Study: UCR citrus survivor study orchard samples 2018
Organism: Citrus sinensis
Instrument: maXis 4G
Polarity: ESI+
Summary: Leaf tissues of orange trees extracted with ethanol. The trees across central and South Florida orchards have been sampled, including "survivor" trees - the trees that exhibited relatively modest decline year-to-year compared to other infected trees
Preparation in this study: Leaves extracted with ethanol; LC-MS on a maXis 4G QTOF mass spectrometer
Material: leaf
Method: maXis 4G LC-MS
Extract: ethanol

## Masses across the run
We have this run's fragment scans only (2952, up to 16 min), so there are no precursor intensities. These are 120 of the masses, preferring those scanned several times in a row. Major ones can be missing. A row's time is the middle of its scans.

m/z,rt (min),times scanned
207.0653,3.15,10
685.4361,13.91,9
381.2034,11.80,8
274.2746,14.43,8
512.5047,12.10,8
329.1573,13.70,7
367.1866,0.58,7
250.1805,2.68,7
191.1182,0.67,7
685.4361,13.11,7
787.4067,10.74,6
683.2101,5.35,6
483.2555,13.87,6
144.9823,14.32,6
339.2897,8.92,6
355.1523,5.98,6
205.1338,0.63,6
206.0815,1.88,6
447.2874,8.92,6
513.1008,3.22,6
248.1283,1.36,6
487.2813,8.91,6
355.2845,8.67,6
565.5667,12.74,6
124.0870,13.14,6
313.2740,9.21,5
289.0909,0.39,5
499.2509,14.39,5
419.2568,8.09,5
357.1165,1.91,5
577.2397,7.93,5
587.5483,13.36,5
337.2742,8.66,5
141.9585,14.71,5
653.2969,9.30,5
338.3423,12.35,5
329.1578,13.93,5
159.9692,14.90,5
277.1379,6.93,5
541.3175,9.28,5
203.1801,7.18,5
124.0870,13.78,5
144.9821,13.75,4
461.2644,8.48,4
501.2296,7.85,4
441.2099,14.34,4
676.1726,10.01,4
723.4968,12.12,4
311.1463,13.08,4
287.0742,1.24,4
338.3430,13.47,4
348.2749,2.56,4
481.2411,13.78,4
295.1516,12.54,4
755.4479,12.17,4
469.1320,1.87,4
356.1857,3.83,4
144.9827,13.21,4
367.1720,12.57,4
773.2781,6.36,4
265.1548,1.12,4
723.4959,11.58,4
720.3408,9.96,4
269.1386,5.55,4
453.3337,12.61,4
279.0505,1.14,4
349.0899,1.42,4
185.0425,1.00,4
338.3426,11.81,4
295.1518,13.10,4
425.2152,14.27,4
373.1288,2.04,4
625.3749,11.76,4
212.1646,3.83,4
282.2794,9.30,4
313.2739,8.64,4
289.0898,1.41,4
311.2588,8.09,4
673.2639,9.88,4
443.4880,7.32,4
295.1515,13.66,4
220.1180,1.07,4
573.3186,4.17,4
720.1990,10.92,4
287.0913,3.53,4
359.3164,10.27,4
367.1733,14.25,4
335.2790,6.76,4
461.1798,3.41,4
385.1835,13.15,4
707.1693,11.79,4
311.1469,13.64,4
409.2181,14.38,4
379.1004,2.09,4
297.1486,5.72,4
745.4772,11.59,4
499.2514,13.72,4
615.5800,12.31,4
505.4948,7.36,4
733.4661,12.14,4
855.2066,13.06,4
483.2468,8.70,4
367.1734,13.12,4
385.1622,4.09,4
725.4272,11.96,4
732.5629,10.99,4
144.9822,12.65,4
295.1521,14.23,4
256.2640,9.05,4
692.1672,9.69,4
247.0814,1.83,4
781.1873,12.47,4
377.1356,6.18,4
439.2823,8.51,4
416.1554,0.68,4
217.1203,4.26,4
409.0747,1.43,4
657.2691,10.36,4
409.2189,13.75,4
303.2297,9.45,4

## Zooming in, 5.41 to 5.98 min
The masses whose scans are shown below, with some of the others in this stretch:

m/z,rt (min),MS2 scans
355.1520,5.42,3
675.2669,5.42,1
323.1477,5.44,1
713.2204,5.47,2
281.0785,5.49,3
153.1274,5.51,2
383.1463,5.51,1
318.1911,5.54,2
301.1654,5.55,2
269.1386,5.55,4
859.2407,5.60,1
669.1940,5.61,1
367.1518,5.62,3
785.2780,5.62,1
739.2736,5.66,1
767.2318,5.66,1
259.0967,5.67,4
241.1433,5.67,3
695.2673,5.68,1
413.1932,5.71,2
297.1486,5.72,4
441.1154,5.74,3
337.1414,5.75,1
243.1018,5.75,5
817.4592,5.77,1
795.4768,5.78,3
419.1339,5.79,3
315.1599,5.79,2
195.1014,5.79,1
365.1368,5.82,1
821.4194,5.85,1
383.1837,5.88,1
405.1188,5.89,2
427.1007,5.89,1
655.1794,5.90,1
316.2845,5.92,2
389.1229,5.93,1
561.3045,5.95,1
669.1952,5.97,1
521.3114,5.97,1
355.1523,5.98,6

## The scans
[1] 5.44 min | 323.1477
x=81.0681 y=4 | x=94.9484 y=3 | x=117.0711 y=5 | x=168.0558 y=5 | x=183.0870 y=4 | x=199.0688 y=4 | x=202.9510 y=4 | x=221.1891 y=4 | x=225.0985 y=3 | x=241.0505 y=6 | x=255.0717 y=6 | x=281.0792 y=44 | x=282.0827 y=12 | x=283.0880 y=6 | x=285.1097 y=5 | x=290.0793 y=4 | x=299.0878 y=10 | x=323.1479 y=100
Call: Best ion formula, uncertain: C15H24NaO6+. Another ion of the same compound would help confirm this.

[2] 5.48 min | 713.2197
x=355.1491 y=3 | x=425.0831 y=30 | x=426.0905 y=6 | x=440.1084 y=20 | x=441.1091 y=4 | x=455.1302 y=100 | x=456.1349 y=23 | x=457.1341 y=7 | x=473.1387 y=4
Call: Candidate ion formulas, none certain: C34H37N2O15+ 0.29.

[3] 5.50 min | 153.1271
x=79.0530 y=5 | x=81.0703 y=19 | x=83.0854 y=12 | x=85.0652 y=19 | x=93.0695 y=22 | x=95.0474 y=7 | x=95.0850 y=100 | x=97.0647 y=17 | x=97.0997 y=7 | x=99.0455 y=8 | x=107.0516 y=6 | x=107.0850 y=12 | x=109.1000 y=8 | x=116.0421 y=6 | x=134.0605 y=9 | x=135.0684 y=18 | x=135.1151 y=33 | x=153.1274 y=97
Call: The ion is C10H17O+. Confidence 1.00.
Peak formulas, by exact mass: 81.0703 = C6H9+ loss of C4H8O; 83.0854 = C6H11+ loss of C4H6O; 85.0652 = C5H9O+ loss of C5H8; 93.0695 = C7H9+ loss of C3H8O; 95.0850 = C7H11+ loss of C3H6O; 97.0647 = C6H9O+ loss of C4H8; 107.0850 = C8H11+ loss of C2H6O; 153.1274 = C10H17O+ precursor
Chance of each structure for C10H16O [M+H]+: Fenchone, CC12CCC(C1)C(C)(C)C2=O 16%; dihydrocarvone, C=C(C)C1CCC(C)C(=O)C1 13%; other 71%

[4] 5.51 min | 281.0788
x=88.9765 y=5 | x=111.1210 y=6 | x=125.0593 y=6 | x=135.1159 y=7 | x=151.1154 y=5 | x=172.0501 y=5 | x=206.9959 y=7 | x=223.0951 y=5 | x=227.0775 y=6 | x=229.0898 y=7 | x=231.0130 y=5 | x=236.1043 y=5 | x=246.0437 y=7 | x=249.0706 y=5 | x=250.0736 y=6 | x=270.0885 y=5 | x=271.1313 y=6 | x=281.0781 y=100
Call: Unassigned.

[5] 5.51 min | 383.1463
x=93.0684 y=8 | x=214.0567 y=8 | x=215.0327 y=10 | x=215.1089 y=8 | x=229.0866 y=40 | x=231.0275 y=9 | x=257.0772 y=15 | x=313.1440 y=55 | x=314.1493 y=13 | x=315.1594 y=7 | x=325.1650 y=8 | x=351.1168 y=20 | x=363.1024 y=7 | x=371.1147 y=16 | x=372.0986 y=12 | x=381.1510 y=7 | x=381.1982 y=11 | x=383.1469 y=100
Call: Best ion formula, uncertain: C20H24NaO6+.

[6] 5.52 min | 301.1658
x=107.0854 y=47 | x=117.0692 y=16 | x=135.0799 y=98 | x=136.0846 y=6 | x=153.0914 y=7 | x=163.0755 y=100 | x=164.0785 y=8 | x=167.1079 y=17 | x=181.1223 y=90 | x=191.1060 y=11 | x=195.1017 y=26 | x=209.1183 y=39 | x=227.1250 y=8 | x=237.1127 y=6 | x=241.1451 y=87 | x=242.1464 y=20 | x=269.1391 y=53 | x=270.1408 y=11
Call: Ion C15H25O6+, likely [M+H]+ of C15H24O6; structure open. Confidence 0.97.
Peak formulas, by exact mass: 107.0854 = C8H11+; 117.0692 = C9H9+; 135.0799 = C9H11O+; 153.0914 = C9H13O2+; 163.0755 = C10H11O2+; 181.1223 = C11H17O2+; 191.1060 = C12H15O2+; 195.1017 = C11H15O3+; 237.1127 = C13H17O4+; 269.1391 = C14H21O5+ loss of CH4O

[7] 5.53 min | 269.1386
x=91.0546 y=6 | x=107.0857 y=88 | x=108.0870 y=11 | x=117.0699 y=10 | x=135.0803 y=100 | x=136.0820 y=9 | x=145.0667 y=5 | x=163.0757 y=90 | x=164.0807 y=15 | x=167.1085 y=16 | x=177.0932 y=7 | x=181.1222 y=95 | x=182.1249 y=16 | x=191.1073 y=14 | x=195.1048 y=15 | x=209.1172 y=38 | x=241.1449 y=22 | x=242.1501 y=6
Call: The ion is C14H21O5+. Confidence 1.00.
Peak formulas, by exact mass: 91.0546 = C7H7+; 107.0857 = C8H11+; 117.0699 = C9H9+; 135.0803 = C9H11O+; 163.0757 = C10H11O2+; 181.1222 = C11H17O2+ loss of C3H4O3; 191.1073 = C12H15O2+ loss of C2H6O3; 209.1172 = C12H17O3+ loss of C2H4O2

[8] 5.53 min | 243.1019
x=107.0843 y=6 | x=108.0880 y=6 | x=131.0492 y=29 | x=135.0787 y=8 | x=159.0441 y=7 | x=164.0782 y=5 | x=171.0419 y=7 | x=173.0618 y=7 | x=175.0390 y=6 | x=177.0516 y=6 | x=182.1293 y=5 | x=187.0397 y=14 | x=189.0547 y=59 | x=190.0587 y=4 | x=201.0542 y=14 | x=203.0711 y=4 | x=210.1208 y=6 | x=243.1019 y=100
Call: The ion is C15H15O3+. Confidence 1.00. Class: Coumarins and derivatives.
Peak formulas, by exact mass: 131.0492 = C9H7O+; 159.0441 = C10H7O2+ loss of C5H8O; 175.0390 = C10H7O3+ loss of C5H8; 187.0397 = C11H7O3+ loss of C4H8; 189.0547 = C11H9O3+ loss of C4H6; 201.0542 = C12H9O3+ loss of C3H6; 203.0711 = C12H11O3+ loss of C3H4; 243.1019 = C15H15O3+ precursor

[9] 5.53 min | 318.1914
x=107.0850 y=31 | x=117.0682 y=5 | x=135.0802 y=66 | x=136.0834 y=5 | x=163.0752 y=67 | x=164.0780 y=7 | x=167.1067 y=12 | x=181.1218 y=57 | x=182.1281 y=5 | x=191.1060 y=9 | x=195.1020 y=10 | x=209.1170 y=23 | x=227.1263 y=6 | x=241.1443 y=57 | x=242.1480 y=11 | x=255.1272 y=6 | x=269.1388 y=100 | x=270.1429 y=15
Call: Comes out with scan 6, and the two masses fit one molecule, C15H24O6, as [M+H]+ there and [M+NH4]+ here. That would make the ion C15H28NO6+.
Peak formulas, by exact mass: 107.0850 = C8H11+; 135.0802 = C9H11O+; 163.0752 = C10H11O2+; 167.1067 = C10H15O2+; 181.1218 = C11H17O2+; 191.1060 = C12H15O2+; 209.1170 = C12H17O3+; 241.1443 = C13H21O4+ loss of C2H7NO2; 269.1388 = C14H21O5+

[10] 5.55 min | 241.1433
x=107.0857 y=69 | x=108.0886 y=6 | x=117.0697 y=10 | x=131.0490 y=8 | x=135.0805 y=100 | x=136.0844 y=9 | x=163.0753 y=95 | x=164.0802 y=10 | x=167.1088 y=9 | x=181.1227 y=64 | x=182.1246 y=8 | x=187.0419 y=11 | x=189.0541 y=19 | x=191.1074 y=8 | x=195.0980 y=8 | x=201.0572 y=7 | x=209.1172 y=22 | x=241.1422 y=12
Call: Ion C13H21O4+, likely [M+H]+ of C13H20O4; structure open. Confidence 0.94.
Peak formulas, by exact mass: 107.0857 = C8H11+; 117.0697 = C9H9+; 131.0490 = C9H7O+; 135.0805 = C9H11O+; 163.0753 = C10H11O2+; 181.1227 = C11H17O2+ loss of C2H4O2; 191.1074 = C12H15O2+; 209.1172 = C12H17O3+ loss of CH4O; 241.1422 = C13H21O4+ precursor

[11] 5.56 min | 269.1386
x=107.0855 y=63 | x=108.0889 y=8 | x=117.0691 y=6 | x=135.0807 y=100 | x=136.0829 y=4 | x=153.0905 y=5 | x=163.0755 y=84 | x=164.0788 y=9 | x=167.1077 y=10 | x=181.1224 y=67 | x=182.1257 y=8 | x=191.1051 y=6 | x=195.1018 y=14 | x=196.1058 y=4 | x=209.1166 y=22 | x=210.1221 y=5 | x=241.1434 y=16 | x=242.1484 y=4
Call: The ion is C14H21O5+. Confidence 1.00.
Peak formulas, by exact mass: 107.0855 = C8H11+; 117.0691 = C9H9+; 135.0807 = C9H11O+; 153.0905 = C9H13O2+; 163.0755 = C10H11O2+; 181.1224 = C11H17O2+ loss of C3H4O3; 195.1018 = C11H15O3+ loss of C3H6O2; 209.1166 = C12H17O3+ loss of C2H4O2; 241.1434 = C13H21O4+ loss of CO

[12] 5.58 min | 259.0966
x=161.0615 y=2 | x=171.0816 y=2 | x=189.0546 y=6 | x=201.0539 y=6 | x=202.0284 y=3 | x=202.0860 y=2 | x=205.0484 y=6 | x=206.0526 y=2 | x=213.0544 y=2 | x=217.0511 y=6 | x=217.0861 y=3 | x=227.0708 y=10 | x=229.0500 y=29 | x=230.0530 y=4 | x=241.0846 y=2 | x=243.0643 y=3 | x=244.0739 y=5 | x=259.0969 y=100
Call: Ion C15H15O4+, likely [M+H]+ of C15H14O4; structure open. Confidence 0.90. Class: Coumarins and derivatives.
Peak formulas, by exact mass: 189.0546 = C11H9O3+ loss of C4H6O; 201.0539 = C12H9O3+ loss of C3H6O; 205.0484 = C11H9O4+ loss of C4H6; 213.0544 = C13H9O3+ loss of C2H6O; 217.0861 = C13H13O3+ loss of C2H2O; 227.0708 = C14H11O3+ loss of CH4O; 229.0500 = C13H9O4+ loss of C2H6; 241.0846 = C15H13O3+ loss of H2O; 243.0643 = C14H11O4+ loss of CH4; 244.0739 = C14H12O4+•; 259.0969 = C15H15O4+ precursor
Chance of each structure for C15H14O4 [M+H]+: Xanthoxyletin, COc1c2c(cc3oc(=O)ccc13)OC(C)(C)C=C2 24%; 5-Methoxyseselin, COc1cc2c(c3oc(=O)ccc13)C=CC(C)(C)O2 7%; other 69%

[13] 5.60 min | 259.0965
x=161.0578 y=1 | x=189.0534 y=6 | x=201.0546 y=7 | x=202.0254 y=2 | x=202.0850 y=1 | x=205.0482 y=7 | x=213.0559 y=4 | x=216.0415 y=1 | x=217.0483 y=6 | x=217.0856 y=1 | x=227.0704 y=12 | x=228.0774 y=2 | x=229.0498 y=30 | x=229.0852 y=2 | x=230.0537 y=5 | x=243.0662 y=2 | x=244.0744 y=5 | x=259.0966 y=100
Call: Ion C15H15O4+, likely [M+H]+ of C15H14O4; structure open. Confidence 0.90.
Peak formulas, by exact mass: 201.0546 = C12H9O3+ loss of C3H6O; 217.0483 = C12H9O4+ loss of C3H6; 217.0856 = C13H13O3+ loss of C2H2O; 227.0704 = C14H11O3+ loss of CH4O; 229.0498 = C13H9O4+ loss of C2H6; 229.0852 = C14H13O3+ loss of CH2O; 259.0966 = C15H15O4+ precursor
Chance of each structure for C15H14O4 [M+H]+: Xanthoxyletin, COc1c2c(cc3oc(=O)ccc13)OC(C)(C)C=C2 24%; 5-Methoxyseselin, COc1cc2c(c3oc(=O)ccc13)C=CC(C)(C)O2 7%; other 69%

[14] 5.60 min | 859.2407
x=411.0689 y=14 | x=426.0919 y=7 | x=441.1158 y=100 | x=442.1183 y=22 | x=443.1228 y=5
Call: The ion is C42H44NaO18+. Confidence 0.95.

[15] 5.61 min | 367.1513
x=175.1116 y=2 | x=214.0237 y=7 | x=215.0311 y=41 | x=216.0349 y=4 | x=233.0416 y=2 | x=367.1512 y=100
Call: Ion C20H24NaO5+, likely [M+Na]+ of C20H24O5; structure open. Confidence 0.99. Class: Coumarins and derivatives.
Peak formulas, by exact mass: 175.1116 = C12H15O+; 214.0237 = C10H7NaO4+•; 215.0311 = C10H8NaO4+; 233.0416 = C10H10NaO5+; 367.1512 = C20H24NaO5+ precursor
Chance of each structure for C20H24O5 [M+Na]+: COc1cc2ccc(=O)oc2cc1OCC=C(C)CCC=C(C)CO 8%; C=C(C)C(O)CCC(C)=CCOc1cc2oc(=O)ccc2cc1OC 4%; COc1c(OCC=C(C)CCC2OC2(C)C)ccc2ccc(=O)oc12 3%; other 85%

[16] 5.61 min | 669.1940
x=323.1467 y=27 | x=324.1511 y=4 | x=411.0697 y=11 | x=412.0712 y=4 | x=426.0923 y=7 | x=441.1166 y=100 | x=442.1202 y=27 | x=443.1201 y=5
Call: Best ion formula, uncertain: C34H33N6O5S2+. This scan alone may not settle the call. Confidence 0.71.

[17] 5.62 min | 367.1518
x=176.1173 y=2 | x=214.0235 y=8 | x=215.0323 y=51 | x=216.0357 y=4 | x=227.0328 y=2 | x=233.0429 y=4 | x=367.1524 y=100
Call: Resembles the [M+Na]+ spectrum of 7-[(2E,5E)-7-hydroxy-3,7-dimethylocta-2,5-dienoxy]chromen-2-one (CC(=CCOc1ccc2ccc(=O)oc2c1)CC=CC(C)(C)O, m/z 337.1410); the precursor differs by +CH2O. (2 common, 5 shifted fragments) Ion C20H24NaO5+, neutral C20H24O5.
Peak formulas, by exact mass: 214.0235 = C10H7NaO4+•; 215.0323 = C10H8NaO4+; 233.0429 = C10H10NaO5+; 367.1524 = C20H24NaO5+ precursor

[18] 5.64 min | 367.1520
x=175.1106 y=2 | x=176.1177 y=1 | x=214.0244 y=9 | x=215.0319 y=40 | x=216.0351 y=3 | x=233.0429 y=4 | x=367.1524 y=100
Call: Ion C20H24NaO5+, likely [M+Na]+ of C20H24O5; structure open. Confidence 0.99. Class: Coumarins and derivatives.
Peak formulas, by exact mass: 175.1106 = C12H15O+; 214.0244 = C10H7NaO4+•; 215.0319 = C10H8NaO4+; 233.0429 = C10H10NaO5+; 367.1524 = C20H24NaO5+ precursor
Chance of each structure for C20H24O5 [M+Na]+: COc1cc2ccc(=O)oc2cc1OCC=C(C)CCC=C(C)CO 8%; C=C(C)C(O)CCC(C)=CCOc1cc2oc(=O)ccc2cc1OC 4%; COc1c(OCC=C(C)CCC2OC2(C)C)ccc2ccc(=O)oc12 3%; other 85%

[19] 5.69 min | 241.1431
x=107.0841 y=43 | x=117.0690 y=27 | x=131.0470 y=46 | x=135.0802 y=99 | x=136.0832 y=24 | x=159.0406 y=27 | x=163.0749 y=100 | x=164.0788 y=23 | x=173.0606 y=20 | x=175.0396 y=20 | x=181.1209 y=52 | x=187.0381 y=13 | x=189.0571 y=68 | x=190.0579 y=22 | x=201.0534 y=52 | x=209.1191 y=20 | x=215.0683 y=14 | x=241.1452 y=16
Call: Best ion formula, uncertain: C13H21O4+. This scan alone may not settle the call.

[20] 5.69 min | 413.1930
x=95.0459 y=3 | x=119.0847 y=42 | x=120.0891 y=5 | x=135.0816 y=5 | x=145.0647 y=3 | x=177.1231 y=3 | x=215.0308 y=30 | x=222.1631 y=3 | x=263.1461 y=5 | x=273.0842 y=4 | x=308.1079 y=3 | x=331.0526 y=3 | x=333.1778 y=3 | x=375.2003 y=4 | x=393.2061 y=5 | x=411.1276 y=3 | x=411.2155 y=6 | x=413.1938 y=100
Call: Best ion formula, uncertain: C22H30NaO6+. Confidence 0.59.
Peak formulas, by exact mass: 95.0459 = C4H8NaO+; 119.0847 = C9H11+; 145.0647 = C10H9O+; 215.0308 = C10H8NaO4+; 413.1938 = C22H30NaO6+ precursor
Chance of each structure for C22H30O6 [M+Na]+: denticulatolide, C=C1C(=O)OC2C=C(C)CCC(OC(C)=O)C3(C)CCC(OO3)C(C)=CCC12 10%; other 90%

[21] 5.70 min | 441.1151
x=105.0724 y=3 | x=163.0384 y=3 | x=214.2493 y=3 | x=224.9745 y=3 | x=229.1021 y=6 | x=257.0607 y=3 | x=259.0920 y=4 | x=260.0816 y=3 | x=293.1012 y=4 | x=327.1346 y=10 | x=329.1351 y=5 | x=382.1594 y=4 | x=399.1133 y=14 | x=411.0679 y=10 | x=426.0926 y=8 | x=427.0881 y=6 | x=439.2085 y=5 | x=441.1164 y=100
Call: Best ion formula, uncertain: C21H22NaO9+.

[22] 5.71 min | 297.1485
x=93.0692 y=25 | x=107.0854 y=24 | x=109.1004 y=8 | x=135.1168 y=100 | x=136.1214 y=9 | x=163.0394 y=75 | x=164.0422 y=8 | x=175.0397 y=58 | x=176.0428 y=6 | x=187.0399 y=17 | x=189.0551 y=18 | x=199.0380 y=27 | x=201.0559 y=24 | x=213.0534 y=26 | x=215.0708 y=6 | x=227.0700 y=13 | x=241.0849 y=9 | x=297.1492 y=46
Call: The ion is C19H21O3+. Confidence 1.00. Class: Prenol lipids.
Peak formulas, by exact mass: 93.0692 = C7H9+; 107.0854 = C8H11+; 109.1004 = C8H13+; 135.1168 = C10H15+; 163.0394 = C9H7O3+; 175.0397 = C10H7O3+; 189.0551 = C11H9O3+; 199.0380 = C12H7O3+ loss of C7H14; 213.0534 = C13H9O3+ loss of C6H12; 215.0708 = C13H11O3+ loss of C6H10; 227.0700 = C14H11O3+ loss of C5H10; 241.0849 = C15H13O3+ loss of C4H8; 297.1492 = C19H21O3+ precursor

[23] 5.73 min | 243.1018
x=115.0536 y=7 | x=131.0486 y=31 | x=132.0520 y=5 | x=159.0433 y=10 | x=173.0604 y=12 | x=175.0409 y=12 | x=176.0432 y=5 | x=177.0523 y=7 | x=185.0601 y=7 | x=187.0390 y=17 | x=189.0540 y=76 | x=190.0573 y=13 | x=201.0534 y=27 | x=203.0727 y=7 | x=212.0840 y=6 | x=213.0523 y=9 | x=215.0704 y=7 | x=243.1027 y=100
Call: The ion is C15H15O3+. Confidence 1.00. Class: Coumarins and derivatives.
Peak formulas, by exact mass: 115.0536 = C9H7+; 131.0486 = C9H7O+; 159.0433 = C10H7O2+ loss of C5H8O; 173.0604 = C11H9O2+ loss of C4H6O; 185.0601 = C12H9O2+ loss of C3H6O; 187.0390 = C11H7O3+ loss of C4H8; 189.0540 = C11H9O3+ loss of C4H6; 215.0704 = C13H11O3+ loss of C2H4; 243.1027 = C15H15O3+ precursor

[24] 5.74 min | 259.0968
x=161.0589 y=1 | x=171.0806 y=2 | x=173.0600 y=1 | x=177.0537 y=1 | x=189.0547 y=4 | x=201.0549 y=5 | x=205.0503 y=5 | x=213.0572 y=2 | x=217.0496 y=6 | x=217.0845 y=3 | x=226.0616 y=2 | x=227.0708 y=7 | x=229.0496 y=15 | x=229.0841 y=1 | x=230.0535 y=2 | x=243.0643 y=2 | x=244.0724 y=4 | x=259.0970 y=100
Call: The ion is C15H15O4+. Confidence 1.00. Class: Coumarins and derivatives.
Peak formulas, by exact mass: 161.0589 = C10H9O2+ loss of C5H6O2; 171.0806 = C12H11O+ loss of C3H4O3; 173.0600 = C11H9O2+ loss of C4H6O2; 177.0537 = C10H9O3+ loss of C5H6O; 189.0547 = C11H9O3+ loss of C4H6O; 201.0549 = C12H9O3+ loss of C3H6O; 205.0503 = C11H9O4+ loss of C4H6; 217.0496 = C12H9O4+ loss of C3H6; 227.0708 = C14H11O3+ loss of CH4O; 229.0496 = C13H9O4+ loss of C2H6; 243.0643 = C14H11O4+ loss of CH4; 244.0724 = C14H12O4+•; 259.0970 = C15H15O4+ precursor

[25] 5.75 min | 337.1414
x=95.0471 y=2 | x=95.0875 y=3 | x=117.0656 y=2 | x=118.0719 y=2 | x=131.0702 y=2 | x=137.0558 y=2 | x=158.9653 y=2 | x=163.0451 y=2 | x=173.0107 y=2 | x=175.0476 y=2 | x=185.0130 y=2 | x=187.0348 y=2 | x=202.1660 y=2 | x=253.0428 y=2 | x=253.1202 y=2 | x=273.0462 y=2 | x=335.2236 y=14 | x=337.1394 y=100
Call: Best ion formula, uncertain: C19H22NaO4+. This scan alone may not settle the call.

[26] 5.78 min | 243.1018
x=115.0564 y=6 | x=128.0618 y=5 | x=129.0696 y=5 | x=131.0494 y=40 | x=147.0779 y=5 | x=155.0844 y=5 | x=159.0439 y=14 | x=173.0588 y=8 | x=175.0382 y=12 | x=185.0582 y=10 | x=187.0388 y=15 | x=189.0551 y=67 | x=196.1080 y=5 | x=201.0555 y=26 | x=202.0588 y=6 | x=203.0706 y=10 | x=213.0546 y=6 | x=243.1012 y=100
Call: The ion is C15H15O3+. Confidence 1.00. Class: Coumarins and derivatives.
Peak formulas, by exact mass: 129.0696 = C10H9+; 131.0494 = C9H7O+; 155.0844 = C12H11+ loss of C3H4O3; 159.0439 = C10H7O2+ loss of C5H8O; 173.0588 = C11H9O2+ loss of C4H6O; 175.0382 = C10H7O3+ loss of C5H8; 187.0388 = C11H7O3+ loss of C4H8; 189.0551 = C11H9O3+ loss of C4H6; 203.0706 = C12H11O3+ loss of C3H4; 213.0546 = C13H9O3+ loss of C2H6; 243.1012 = C15H15O3+ precursor

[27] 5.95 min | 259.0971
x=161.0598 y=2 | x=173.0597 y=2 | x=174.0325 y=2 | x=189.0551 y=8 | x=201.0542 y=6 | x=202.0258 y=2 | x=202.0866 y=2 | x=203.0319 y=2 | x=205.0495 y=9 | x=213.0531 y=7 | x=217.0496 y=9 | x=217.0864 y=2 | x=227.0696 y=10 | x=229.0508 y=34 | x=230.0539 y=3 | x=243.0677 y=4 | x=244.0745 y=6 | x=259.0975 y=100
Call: Best ion formula, uncertain: C15H15O4+. Possibly formed in the source.

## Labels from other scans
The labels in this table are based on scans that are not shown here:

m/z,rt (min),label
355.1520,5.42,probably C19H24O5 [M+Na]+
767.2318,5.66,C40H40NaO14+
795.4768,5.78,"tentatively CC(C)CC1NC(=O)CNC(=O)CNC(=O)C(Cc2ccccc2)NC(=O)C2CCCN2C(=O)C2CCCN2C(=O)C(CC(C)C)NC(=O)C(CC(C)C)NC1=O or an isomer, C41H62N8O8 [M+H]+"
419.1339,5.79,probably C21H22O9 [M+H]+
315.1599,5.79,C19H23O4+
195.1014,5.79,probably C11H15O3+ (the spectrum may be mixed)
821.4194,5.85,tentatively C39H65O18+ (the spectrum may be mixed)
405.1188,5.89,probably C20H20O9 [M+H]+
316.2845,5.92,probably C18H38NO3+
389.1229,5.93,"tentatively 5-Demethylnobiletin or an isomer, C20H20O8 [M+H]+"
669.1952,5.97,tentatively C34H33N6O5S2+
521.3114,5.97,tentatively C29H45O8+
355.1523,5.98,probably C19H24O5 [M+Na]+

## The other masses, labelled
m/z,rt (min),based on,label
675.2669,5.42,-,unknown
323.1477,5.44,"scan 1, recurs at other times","tentatively C15H24NaO6+ (perhaps background, or a peak's tail)"
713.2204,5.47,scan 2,unknown
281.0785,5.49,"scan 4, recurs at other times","unknown (perhaps background, or a peak's tail)"
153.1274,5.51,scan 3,C10H17O+
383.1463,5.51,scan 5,tentatively C20H24NaO6+
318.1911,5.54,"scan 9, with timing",probably [M+NH4]+ of the molecule that gives 301.1654 (C15H24O6)
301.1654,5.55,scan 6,probably C15H24O6 [M+H]+
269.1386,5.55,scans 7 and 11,C14H21O5+
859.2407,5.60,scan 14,C42H44NaO18+
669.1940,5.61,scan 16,tentatively C34H33N6O5S2+
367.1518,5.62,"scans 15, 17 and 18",probably C20H24O5 [M+Na]+
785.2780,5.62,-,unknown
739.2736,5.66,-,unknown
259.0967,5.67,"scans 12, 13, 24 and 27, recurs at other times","probably C15H14O4 [M+H]+ (perhaps background, or a peak's tail)"
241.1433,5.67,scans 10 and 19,probably C13H20O4 [M+H]+
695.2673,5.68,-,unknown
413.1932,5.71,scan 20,tentatively C22H30NaO6+
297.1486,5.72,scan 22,C19H21O3+
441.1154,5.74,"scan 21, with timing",probably [M+Na]+ of the molecule that gives 419.1339 (C21H22O9)
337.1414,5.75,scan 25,tentatively C19H22NaO4+
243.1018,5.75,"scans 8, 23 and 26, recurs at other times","C15H15O3+ (perhaps background, or a peak's tail)"
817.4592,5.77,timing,probably [M+Na]+ of the molecule that gives 795.4768 (C41H62N8O8)
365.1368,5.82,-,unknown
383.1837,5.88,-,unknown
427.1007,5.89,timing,probably [M+Na]+ of the molecule that gives 405.1188 (C20H20O9)
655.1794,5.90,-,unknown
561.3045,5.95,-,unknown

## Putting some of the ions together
- At 5.55 min, 2 masses probably come from one molecule, C15H24O6: 301.1654 [M+H]+ and 318.1911 [M+NH4]+.
- At 5.78 min, 2 masses probably come from one molecule, tentatively CC(C)CC1NC(=O)CNC(=O)CNC(=O)C(Cc2ccccc2)NC(=O)C2CCCN2C(=O)C2CCCN2C(=O)C(CC(C)C)NC(=O)C(CC(C)C)NC1=O or an isomer (C41H62N8O8): 795.4768 [M+H]+ and 817.4592 [M+Na]+.
- At 5.79 min, 2 masses probably come from one molecule, C21H22O9: 419.1339 [M+H]+ and 441.1154 [M+Na]+.
- At 5.89 min, 2 masses probably come from one molecule, C20H20O9: 405.1188 [M+H]+ and 427.1007 [M+Na]+.